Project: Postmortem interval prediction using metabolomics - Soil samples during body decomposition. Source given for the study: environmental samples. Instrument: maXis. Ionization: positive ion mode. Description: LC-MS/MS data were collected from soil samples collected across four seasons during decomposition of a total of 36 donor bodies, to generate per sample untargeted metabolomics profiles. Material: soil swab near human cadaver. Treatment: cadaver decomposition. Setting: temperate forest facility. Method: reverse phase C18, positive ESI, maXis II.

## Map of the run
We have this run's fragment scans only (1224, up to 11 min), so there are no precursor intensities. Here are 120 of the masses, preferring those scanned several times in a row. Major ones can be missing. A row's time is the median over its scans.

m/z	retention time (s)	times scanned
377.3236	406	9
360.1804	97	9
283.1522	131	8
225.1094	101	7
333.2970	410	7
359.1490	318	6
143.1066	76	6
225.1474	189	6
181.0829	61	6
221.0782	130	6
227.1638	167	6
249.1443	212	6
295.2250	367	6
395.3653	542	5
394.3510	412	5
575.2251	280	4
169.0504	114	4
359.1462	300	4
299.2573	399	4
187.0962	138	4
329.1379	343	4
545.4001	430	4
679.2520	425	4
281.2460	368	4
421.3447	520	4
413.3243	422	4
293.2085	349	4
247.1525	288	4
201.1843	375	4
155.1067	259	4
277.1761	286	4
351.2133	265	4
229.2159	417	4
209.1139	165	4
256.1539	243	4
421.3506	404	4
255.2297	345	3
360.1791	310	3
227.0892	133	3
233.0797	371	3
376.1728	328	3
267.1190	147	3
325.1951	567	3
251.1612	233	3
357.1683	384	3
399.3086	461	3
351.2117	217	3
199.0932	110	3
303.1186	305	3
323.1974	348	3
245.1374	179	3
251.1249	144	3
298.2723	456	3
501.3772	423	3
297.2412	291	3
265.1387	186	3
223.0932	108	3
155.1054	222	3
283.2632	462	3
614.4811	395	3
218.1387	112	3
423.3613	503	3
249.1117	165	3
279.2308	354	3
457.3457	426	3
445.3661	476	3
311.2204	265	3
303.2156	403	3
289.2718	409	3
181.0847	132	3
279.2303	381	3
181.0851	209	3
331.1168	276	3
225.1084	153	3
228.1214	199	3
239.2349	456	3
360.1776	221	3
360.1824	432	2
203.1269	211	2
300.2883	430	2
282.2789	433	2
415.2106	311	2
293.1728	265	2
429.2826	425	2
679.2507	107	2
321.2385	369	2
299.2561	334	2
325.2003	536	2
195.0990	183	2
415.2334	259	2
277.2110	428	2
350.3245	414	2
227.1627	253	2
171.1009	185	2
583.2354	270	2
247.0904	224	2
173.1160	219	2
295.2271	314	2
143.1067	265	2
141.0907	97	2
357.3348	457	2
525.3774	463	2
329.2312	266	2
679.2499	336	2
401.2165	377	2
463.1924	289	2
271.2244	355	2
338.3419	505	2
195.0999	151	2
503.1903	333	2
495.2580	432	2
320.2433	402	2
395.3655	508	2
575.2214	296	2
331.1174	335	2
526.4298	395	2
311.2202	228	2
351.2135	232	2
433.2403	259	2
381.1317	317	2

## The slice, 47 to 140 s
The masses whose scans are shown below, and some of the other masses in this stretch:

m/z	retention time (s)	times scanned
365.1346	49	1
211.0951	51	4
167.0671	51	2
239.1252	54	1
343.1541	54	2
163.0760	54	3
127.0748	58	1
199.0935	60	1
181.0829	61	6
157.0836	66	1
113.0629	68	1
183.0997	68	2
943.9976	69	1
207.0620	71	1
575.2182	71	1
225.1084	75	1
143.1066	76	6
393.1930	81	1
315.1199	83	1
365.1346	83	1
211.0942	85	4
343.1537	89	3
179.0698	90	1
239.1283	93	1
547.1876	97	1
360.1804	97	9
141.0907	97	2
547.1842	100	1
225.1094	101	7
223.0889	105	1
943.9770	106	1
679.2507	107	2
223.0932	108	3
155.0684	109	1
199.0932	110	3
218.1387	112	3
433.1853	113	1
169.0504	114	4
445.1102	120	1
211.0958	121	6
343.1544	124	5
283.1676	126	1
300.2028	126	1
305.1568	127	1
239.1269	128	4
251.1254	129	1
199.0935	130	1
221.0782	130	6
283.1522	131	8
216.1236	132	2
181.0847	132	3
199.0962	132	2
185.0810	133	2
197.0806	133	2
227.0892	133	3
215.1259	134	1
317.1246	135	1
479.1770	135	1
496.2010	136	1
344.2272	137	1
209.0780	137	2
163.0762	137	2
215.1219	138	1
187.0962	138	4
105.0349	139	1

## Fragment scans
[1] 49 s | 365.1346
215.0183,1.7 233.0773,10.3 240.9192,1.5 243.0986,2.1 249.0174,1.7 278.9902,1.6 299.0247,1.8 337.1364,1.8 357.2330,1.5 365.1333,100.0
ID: Tentative composition C20H22NaO5+. This ion alone may not settle the call.

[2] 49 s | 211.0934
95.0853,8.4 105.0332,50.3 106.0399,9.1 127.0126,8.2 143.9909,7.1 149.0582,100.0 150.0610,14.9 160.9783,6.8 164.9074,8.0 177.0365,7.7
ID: Likely formula C11H14O4 ([M+H]+, ion C11H15O4+). A better scan would help confirm this.
Structure candidates for C11H14O4 [M+H]+, most likely first: 2-(2-Hydroxyethoxy)ethyl benzoate, O=C(OCCOCCO)c1ccccc1: 0.40 | 2-(1-hydroxyethoxy)ethyl benzoate, CC(O)OCCOC(=O)c1ccccc1: 0.03 | other: 0.57
Annotated peaks: 149.0582 = C9H9O2+ loss of C2H6O2 | 105.0332 = C7H5O+ | 95.0853 = C7H11+

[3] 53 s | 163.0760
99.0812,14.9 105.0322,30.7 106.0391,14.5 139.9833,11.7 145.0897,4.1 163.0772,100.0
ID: Tentative composition C10H11O2+.

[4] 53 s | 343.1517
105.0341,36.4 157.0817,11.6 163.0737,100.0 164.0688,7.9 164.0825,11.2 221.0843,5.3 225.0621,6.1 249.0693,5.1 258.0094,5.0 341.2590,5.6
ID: [M+H]+ of C20H22O5; probably Di(propylene glycol) dibenzoate, CC(COCC(C)OC(=O)c1ccccc1)OC(=O)c1ccccc1 or a near isomer. Likely class: Benzene and substituted derivatives. A better scan would help confirm this.
Structure candidates for C20H22O5 [M+H]+, most likely first: Di(propylene glycol) dibenzoate, CC(COCC(C)OC(=O)c1ccccc1)OC(=O)c1ccccc1: 0.39 | 2-(2-benzoyloxypropoxy)propyl benzoate, CC(COC(=O)c1ccccc1)OCC(C)OC(=O)c1ccccc1: 0.09 | 3-(3-benzoyloxypropoxy)propyl benzoate, O=C(OCCCOCCCOC(=O)c1ccccc1)c1ccccc1: 0.08 | 2-(1-benzoyloxypropan-2-yloxy)propyl benzoate, CC(COC(=O)c1ccccc1)OC(C)COC(=O)c1ccccc1: 0.07 | other: 0.37
Annotated peaks: 163.0737 = C10H11O2+ | 105.0341 = C7H5O+

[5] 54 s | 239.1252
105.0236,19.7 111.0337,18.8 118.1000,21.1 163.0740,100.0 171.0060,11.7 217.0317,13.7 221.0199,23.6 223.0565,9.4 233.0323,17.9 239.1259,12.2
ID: Likely formula C13H18O4 ([M+H]+, ion C13H19O4+). Likely class: Benzene and substituted derivatives. A better scan would help confirm this.
Annotated peaks: 239.1259 = C13H19O4+ (precursor) | 163.0740 = C10H11O2+ loss of C3H8O2

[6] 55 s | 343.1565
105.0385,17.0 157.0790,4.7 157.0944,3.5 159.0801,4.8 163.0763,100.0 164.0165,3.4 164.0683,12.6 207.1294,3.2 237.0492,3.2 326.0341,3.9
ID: [M+H]+ of C20H22O5; best candidate, uncertain: Di(propylene glycol) dibenzoate, CC(COCC(C)OC(=O)c1ccccc1)OC(=O)c1ccccc1. Likely class: Benzene and substituted derivatives. A better scan would help confirm this.
Structure candidates for C20H22O5 [M+H]+, most likely first: Di(propylene glycol) dibenzoate, CC(COCC(C)OC(=O)c1ccccc1)OC(=O)c1ccccc1: 0.56 | 2-(2-benzoyloxypropoxy)propyl benzoate, CC(COC(=O)c1ccccc1)OCC(C)OC(=O)c1ccccc1: 0.10 | 3-(3-benzoyloxypropoxy)propyl benzoate, O=C(OCCCOCCCOC(=O)c1ccccc1)c1ccccc1: 0.09 | 2-(1-benzoyloxypropan-2-yloxy)propyl benzoate, CC(COC(=O)c1ccccc1)OC(C)COC(=O)c1ccccc1: 0.08 | other: 0.17
Annotated peaks: 163.0763 = C10H11O2+ | 159.0801 = C11H11O+

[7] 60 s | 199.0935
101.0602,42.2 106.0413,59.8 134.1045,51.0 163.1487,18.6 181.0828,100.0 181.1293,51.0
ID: Neutral losses: H2O to 181.0828.

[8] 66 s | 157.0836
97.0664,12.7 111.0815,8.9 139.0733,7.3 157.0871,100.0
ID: Tentative composition C8H13O3+. A better scan would help confirm this.
Structure candidates for C8H12O3 [M+H]+, most likely first: methyl 2-(3-formylcyclobutyl)acetate, COC(=O)CC1CC(C=O)C1: 0.07 | 4-ethyl-3,3a,4,6a-tetrahydro-2H-furo[2,3-c]furan-6-one, CCC1OC(=O)C2OCCC12: 0.04 | 2-butyl-1,3-dioxole-2-carbaldehyde, CCCCC1(C=O)OC=CO1: 0.03 | other: 0.86
Annotated peaks: 157.0871 = C8H13O3+ (precursor) | 111.0815 = C7H11O+ loss of CH2O2 | 97.0664 = C6H9O+ loss of C2H4O2

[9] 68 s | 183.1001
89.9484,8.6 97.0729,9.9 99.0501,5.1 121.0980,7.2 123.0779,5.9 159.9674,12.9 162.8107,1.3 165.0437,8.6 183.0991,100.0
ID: Tentative composition C6H11N6O+. A better scan would help confirm this.

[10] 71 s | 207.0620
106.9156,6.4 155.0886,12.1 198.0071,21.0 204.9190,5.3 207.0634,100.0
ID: Tentative composition C11H11O4+. A better scan would help confirm this.

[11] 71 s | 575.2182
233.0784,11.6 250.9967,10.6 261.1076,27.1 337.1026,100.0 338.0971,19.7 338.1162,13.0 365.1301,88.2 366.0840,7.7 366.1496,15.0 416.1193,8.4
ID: Likely formula C31H36O9 ([M+Na]+, ion C31H36NaO9+).
Annotated peaks: 337.1026 = C18H18NaO5+ | 261.1076 = C13H18NaO4+

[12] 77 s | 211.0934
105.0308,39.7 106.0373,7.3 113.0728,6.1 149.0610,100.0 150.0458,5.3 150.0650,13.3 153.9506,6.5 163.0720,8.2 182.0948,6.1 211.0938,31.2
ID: [M+H]+ of C11H14O4; best candidate, uncertain: 2-(2-Hydroxyethoxy)ethyl benzoate, O=C(OCCOCCO)c1ccccc1. A better scan would help confirm this.
Structure candidates for C11H14O4 [M+H]+, most likely first: 2-(2-Hydroxyethoxy)ethyl benzoate, O=C(OCCOCCO)c1ccccc1: 0.69 | other: 0.31
Annotated peaks: 149.0610 = C9H9O2+ loss of C2H6O2

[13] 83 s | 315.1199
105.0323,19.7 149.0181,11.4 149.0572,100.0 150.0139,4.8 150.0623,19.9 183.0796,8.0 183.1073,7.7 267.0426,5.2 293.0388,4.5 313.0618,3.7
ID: Tentative composition C18H19O5+. A better scan would help confirm this. Much of the strong signal is not assigned to this ion.

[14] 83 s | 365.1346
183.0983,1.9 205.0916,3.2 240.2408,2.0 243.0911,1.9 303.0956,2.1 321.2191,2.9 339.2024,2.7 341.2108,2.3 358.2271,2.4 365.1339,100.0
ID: Tentative composition C20H22NaO5+. This ion alone may not settle the call.

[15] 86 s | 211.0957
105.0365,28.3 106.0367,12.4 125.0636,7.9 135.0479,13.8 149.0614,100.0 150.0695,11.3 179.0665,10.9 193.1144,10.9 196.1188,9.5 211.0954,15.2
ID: Likely 2-(2-Hydroxyethoxy)ethyl benzoate, O=C(OCCOCCO)c1ccccc1 (C11H14O4, [M+H]+). Likely class: Benzene and substituted derivatives. A better scan would help confirm this.
Structure candidates for C11H14O4 [M+H]+, most likely first: 2-(2-Hydroxyethoxy)ethyl benzoate, O=C(OCCOCCO)c1ccccc1: 0.77 | other: 0.23
Annotated peaks: 211.0954 = C11H15O4+ (precursor) | 149.0614 = C9H9O2+ (*CCOC(=O)c1ccccc1)

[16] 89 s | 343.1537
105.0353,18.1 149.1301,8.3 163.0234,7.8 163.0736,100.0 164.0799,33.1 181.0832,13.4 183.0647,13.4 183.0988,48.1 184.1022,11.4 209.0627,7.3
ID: [M+H]+ of C20H22O5; a weak lead is Di(propylene glycol) dibenzoate, CC(COCC(C)OC(=O)c1ccccc1)OC(=O)c1ccccc1 or something close to it.
Structure candidates for C20H22O5 [M+H]+, most likely first: Di(propylene glycol) dibenzoate, CC(COCC(C)OC(=O)c1ccccc1)OC(=O)c1ccccc1: 0.30 | 2-(2-benzoyloxypropoxy)propyl benzoate, CC(COC(=O)c1ccccc1)OCC(C)OC(=O)c1ccccc1: 0.20 | 3-(3-benzoyloxypropoxy)propyl benzoate, O=C(OCCCOCCCOC(=O)c1ccccc1)c1ccccc1: 0.10 | 3-(2-benzoyloxypropoxy)propyl benzoate, CC(COCCCOC(=O)c1ccccc1)OC(=O)c1ccccc1: 0.04 | other: 0.36
Annotated peaks: 183.0647 = C9H11O4+ | 163.0736 = C10H11O2+ | 105.0353 = C7H5O+

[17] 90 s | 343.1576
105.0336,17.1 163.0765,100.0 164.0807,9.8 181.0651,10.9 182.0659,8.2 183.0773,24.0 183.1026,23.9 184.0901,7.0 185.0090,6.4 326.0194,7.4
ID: [M+H]+ of C20H22O5; best candidate, uncertain: Di(propylene glycol) dibenzoate, CC(COCC(C)OC(=O)c1ccccc1)OC(=O)c1ccccc1. Likely class: Benzene and substituted derivatives.
Structure candidates for C20H22O5 [M+H]+, most likely first: Di(propylene glycol) dibenzoate, CC(COCC(C)OC(=O)c1ccccc1)OC(=O)c1ccccc1: 0.54 | 2-(2-benzoyloxypropoxy)propyl benzoate, CC(COC(=O)c1ccccc1)OCC(C)OC(=O)c1ccccc1: 0.20 | 3-(3-benzoyloxypropoxy)propyl benzoate, O=C(OCCCOCCCOC(=O)c1ccccc1)c1ccccc1: 0.06 | 2-(1-benzoyloxypropan-2-yloxy)propyl benzoate, CC(COC(=O)c1ccccc1)OC(C)COC(=O)c1ccccc1: 0.06 | other: 0.14
Annotated peaks: 183.1026 = C10H15O3+ | 181.0651 = C13H9O+ | 163.0765 = C10H11O2+ | 105.0336 = C7H5O+

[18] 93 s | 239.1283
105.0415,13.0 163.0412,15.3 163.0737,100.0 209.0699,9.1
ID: Likely formula C13H18O4 ([M+H]+, ion C13H19O4+). Likely class: Benzene and substituted derivatives. A better scan would help confirm this.
Annotated peaks: 163.0737 = C10H11O2+ loss of C3H8O2

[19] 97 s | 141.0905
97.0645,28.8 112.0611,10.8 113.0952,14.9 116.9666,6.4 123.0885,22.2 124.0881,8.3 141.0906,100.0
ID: Tentative composition C8H13O2+.
Annotated peaks: 141.0906 = C8H13O2+ (precursor) | 113.0952 = C7H13O+ loss of CO | 97.0645 = C6H9O+ loss of C2H4O

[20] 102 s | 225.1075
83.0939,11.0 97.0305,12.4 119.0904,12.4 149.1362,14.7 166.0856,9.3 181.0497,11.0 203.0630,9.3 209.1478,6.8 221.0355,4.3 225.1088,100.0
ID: Tentative composition C10H18NaO4+. A better scan would help confirm this.

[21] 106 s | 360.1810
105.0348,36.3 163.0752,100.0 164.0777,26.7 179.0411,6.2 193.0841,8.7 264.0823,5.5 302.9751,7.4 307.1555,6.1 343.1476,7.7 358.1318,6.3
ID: [M+NH4]+ of C20H22O5; best candidate, uncertain: Di(propylene glycol) dibenzoate, CC(COCC(C)OC(=O)c1ccccc1)OC(=O)c1ccccc1. Likely class: Benzene and substituted derivatives.
Structure candidates for C20H22O5 [M+NH4]+, most likely first: Di(propylene glycol) dibenzoate, CC(COCC(C)OC(=O)c1ccccc1)OC(=O)c1ccccc1: 0.59 | 2-(2-benzoyloxypropoxy)propyl benzoate, CC(COC(=O)c1ccccc1)OCC(C)OC(=O)c1ccccc1: 0.14 | 2-(1-benzoyloxypropan-2-yloxy)propyl benzoate, CC(COC(=O)c1ccccc1)OC(C)COC(=O)c1ccccc1: 0.06 | 3-(3-benzoyloxypropoxy)propyl benzoate, O=C(OCCCOCCCOC(=O)c1ccccc1)c1ccccc1: 0.04 | other: 0.17
Annotated peaks: 307.1555 = C17H23O5+ loss of C3H3N | 193.0841 = C11H13O3+ | 163.0752 = C10H11O2+ | 105.0348 = C7H5O+

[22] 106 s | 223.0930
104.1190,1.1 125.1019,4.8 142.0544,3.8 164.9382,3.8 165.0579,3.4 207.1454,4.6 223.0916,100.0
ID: Tentative composition C10H16NaO4+. A better scan would help confirm this.

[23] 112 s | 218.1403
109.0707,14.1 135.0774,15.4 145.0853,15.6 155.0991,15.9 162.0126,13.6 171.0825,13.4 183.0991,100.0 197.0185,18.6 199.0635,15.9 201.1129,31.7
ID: Tentative composition C10H20NO4+. A better scan would help confirm this. Much of the strong signal is not assigned to this ion.

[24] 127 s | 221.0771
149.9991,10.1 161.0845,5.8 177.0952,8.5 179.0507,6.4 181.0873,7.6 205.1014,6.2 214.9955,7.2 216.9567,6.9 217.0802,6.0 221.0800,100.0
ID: The ion is C10H14NaO4+. This ion alone may not settle the call.

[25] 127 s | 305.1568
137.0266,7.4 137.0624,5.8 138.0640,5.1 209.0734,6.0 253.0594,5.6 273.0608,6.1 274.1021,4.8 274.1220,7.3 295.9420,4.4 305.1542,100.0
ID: Tentative composition C12H26NaO7+. This ion alone may not settle the call.

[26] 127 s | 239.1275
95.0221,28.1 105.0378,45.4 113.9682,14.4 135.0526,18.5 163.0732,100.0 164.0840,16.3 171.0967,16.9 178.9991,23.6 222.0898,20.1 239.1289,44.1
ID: The ion is C13H19O4+. A better scan would help confirm this. Much of the strong signal is not assigned to this ion.

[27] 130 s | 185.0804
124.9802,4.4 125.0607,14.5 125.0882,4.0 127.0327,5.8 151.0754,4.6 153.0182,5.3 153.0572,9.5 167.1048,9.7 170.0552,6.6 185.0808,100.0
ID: Likely formula C9H12O4 ([M+H]+, ion C9H13O4+).

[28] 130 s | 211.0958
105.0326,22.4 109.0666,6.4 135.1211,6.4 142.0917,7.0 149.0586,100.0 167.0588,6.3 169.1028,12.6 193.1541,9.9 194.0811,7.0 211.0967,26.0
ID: Likely 2-(2-Hydroxyethoxy)ethyl benzoate, O=C(OCCOCCO)c1ccccc1 (C11H14O4, [M+H]+). Likely class: Benzene and substituted derivatives. A better scan would help confirm this.
Structure candidates for C11H14O4 [M+H]+, most likely first: 2-(2-Hydroxyethoxy)ethyl benzoate, O=C(OCCOCCO)c1ccccc1: 0.71 | other: 0.29
Annotated peaks: 211.0967 = C11H15O4+ (precursor) | 149.0586 = C9H9O2+ (*CCOC(=O)c1ccccc1) | 109.0666 = C7H9O+ | 105.0326 = C7H5O+ benzoyl

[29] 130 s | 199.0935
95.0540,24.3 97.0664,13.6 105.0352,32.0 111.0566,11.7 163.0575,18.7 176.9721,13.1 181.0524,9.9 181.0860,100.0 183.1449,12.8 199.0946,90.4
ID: Likely formula C10H14O4 ([M+H]+, ion C10H15O4+). A better scan would help confirm this.
Annotated peaks: 199.0946 = C10H15O4+ (precursor) | 181.0860 = C10H13O3+ loss of H2O | 105.0352 = C7H5O+ | 97.0664 = C6H9O+

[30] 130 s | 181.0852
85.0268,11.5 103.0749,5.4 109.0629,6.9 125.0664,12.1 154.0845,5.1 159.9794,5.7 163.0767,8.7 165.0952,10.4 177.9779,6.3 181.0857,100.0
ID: Tentative composition C10H13O3+.

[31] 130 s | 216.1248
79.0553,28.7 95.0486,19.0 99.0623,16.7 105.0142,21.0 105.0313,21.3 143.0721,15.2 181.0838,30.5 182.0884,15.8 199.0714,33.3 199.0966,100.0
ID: Tentative composition C10H18NO4+. A better scan would help confirm this.
Annotated peaks: 199.0966 = C10H15O4+ loss of NH3 | 181.0838 = C10H13O3+ loss of H2O + NH3 | 95.0486 = C6H7O+ | 79.0553 = C6H7+

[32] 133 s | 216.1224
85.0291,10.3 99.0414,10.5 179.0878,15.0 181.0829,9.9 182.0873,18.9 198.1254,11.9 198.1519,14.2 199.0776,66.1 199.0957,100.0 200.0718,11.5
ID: Tentative composition C10H18NO4+.

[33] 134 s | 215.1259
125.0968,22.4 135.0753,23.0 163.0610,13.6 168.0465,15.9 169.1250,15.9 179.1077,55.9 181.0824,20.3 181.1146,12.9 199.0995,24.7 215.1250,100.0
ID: Tentative composition C11H19O4+. This spectrum alone may not be enough to confirm it.

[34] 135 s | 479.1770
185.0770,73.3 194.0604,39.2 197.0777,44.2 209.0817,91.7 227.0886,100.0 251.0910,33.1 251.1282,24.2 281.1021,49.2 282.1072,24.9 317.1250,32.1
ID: [M+H]+ of C20H30O13; probably Kelampayoside A, COc1cc(OC2OC(COC3OCC(O)(CO)C3O)C(O)C(O)C2O)cc(OC)c1OC or a near isomer. Likely class: Organooxygen compounds.
Structure candidates for C20H30O13 [M+H]+, most likely first: Kelampayoside A, COc1cc(OC2OC(COC3OCC(O)(CO)C3O)C(O)C(O)C2O)cc(OC)c1OC: 0.24 | COc1cc(OC2OC(COC3OCC(O)C(O)C3O)C(O)C(O)C2O)cc(OC)c1OC: 0.03 | other: 0.73
Annotated peaks: 317.1250 = C14H21O8+ | 281.1021 = C14H17O6+ | 251.1282 = C14H19O4+ | 251.0910 = C13H15O5+ | 227.0886 = C11H15O5+ | 209.0817 = C11H13O4+

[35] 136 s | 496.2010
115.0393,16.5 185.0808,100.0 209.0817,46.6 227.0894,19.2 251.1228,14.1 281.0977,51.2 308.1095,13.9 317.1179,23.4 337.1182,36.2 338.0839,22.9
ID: [M+NH4]+ of C20H30O13; a weak lead is Kelampayoside A, COc1cc(OC2OC(COC3OCC(O)(CO)C3O)C(O)C(O)C2O)cc(OC)c1OC or something close to it.
Structure candidates for C20H30O13 [M+NH4]+, most likely first: Kelampayoside A, COc1cc(OC2OC(COC3OCC(O)(CO)C3O)C(O)C(O)C2O)cc(OC)c1OC: 0.14 | COc1cc(OC2OC(COC3OCC(O)C(O)C3O)C(O)C(O)C2O)cc(OC)c1OC: 0.04 | other: 0.82
Annotated peaks: 227.0894 = C11H15O5+ | 209.0817 = C11H13O4+ | 185.0808 = C9H13O4+ | 115.0393 = C5H7O3+

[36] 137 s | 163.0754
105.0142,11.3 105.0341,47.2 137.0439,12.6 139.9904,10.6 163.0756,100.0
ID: Tentative composition C10H11O2+. May be an in-source fragment.
Annotated peaks: 163.0756 = C10H11O2+ (precursor) | 105.0341 = C7H5O+ loss of C3H6O

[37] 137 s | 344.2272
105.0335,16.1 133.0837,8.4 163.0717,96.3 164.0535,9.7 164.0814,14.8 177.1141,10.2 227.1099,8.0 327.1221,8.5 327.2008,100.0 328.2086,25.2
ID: Likely heptaethylene glycol, OCCOCCOCCOCCOCCOCCOCCO (C14H30O8, [M+NH4]+). Likely class: Organooxygen compounds.
Structure candidates for C14H30O8 [M+NH4]+, most likely first: heptaethylene glycol, OCCOCCOCCOCCOCCOCCOCCO: 0.86 | other: 0.14
Annotated peaks: 327.2008 = C14H31O8+ loss of NH3 | 227.1099 = C8H19O7+ | 164.0535 = C5H10NO5+ | 105.0335 = C7H5O+

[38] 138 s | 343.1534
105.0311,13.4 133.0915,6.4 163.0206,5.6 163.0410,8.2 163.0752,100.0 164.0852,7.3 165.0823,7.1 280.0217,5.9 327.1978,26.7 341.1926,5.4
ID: [M+H]+ of C20H22O5; best candidate, uncertain: Di(propylene glycol) dibenzoate, CC(COCC(C)OC(=O)c1ccccc1)OC(=O)c1ccccc1.
Structure candidates for C20H22O5 [M+H]+, most likely first: Di(propylene glycol) dibenzoate, CC(COCC(C)OC(=O)c1ccccc1)OC(=O)c1ccccc1: 0.52 | 2-(2-benzoyloxypropoxy)propyl benzoate, CC(COC(=O)c1ccccc1)OCC(C)OC(=O)c1ccccc1: 0.04 | other: 0.44
Annotated peaks: 163.0752 = C10H11O2+

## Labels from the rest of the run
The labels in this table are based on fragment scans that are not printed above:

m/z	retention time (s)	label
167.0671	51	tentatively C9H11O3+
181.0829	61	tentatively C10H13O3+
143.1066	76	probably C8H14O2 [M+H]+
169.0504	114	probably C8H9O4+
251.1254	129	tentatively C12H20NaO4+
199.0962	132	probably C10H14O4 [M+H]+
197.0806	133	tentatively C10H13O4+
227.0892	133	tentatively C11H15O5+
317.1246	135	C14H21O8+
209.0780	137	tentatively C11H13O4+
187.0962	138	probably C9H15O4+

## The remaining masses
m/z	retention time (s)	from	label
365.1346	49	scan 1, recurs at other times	tentatively C20H22NaO5+ (perhaps background, or a peak's tail)
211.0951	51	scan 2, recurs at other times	probably C11H14O4 [M+H]+ (perhaps background, or a peak's tail)
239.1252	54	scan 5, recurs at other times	probably C13H18O4 [M+H]+ (perhaps background, or a peak's tail)
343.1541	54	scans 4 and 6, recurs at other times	likely Di(propylene glycol) dibenzoate or an isomer, C20H22O5 [M+H]+, usually a lab contaminant (perhaps background, or a peak's tail)
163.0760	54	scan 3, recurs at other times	tentatively C10H11O2+ (perhaps background, or a peak's tail)
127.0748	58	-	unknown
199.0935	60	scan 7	unknown
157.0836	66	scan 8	tentatively C8H13O3+
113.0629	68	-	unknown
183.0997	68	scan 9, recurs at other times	tentatively C6H11N6O+ (perhaps background, or a peak's tail)
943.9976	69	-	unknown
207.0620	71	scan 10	tentatively C11H11O4+
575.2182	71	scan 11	probably C31H36O9 [M+Na]+
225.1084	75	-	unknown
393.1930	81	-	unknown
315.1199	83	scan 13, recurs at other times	tentatively C18H19O5+ (the spectrum may be mixed) (perhaps background, or a peak's tail)
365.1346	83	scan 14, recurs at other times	tentatively C20H22NaO5+ (perhaps background, or a peak's tail)
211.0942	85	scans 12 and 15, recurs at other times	likely 2-(2-Hydroxyethoxy)ethyl benzoate, C11H14O4 [M+H]+, usually a lab contaminant (perhaps background, or a peak's tail)
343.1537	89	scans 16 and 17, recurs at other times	tentatively Di(propylene glycol) dibenzoate or an isomer, C20H22O5 [M+H]+, usually a lab contaminant (perhaps background, or a peak's tail)
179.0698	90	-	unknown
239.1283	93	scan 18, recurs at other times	probably C13H18O4 [M+H]+ (perhaps background, or a peak's tail)
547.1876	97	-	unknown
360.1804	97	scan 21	tentatively Di(propylene glycol) dibenzoate, C20H22O5 [M+NH4]+, usually a lab contaminant
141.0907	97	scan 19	tentatively C8H13O2+
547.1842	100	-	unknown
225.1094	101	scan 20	tentatively C10H18NaO4+
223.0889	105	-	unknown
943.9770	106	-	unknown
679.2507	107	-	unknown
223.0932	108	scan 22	tentatively C10H16NaO4+
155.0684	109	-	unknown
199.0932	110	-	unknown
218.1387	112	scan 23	tentatively C10H20NO4+ (the spectrum may be mixed)
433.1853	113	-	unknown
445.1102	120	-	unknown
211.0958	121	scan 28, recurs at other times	likely 2-(2-Hydroxyethoxy)ethyl benzoate, C11H14O4 [M+H]+, usually a lab contaminant (perhaps background, or a peak's tail)
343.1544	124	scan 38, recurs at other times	tentatively Di(propylene glycol) dibenzoate, C20H22O5 [M+H]+, usually a lab contaminant (perhaps background, or a peak's tail)
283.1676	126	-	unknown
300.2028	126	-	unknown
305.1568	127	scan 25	tentatively C12H26NaO7+
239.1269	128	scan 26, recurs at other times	probably C13H19O4+ (the spectrum may be mixed) (perhaps background, or a peak's tail)
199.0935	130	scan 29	probably C10H14O4 [M+H]+
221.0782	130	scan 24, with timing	probably [M+Na]+ of the molecule that gives 199.0962 (C10H14O4)
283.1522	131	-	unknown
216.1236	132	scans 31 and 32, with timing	probably [M+NH4]+ of the molecule that gives 199.0962 (C10H14O4)
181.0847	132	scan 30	tentatively C10H13O3+
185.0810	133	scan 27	probably C9H12O4 [M+H]+
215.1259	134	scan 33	tentatively C11H19O4+
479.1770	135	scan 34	likely Kelampayoside A or an isomer, C20H30O13 [M+H]+
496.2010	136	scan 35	tentatively Kelampayoside A or an isomer, C20H30O13 [M+NH4]+
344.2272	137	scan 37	likely heptaethylene glycol, C14H30O8 [M+NH4]+, usually a lab contaminant
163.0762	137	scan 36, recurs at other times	tentatively C10H11O2+ (perhaps background, or a peak's tail)
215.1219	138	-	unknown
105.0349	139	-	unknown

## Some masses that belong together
- At 132 s, 3 masses probably come from one molecule, C10H14O4: 199.0962 [M+H]+, 221.0782 [M+Na]+ and 216.1236 [M+NH4]+.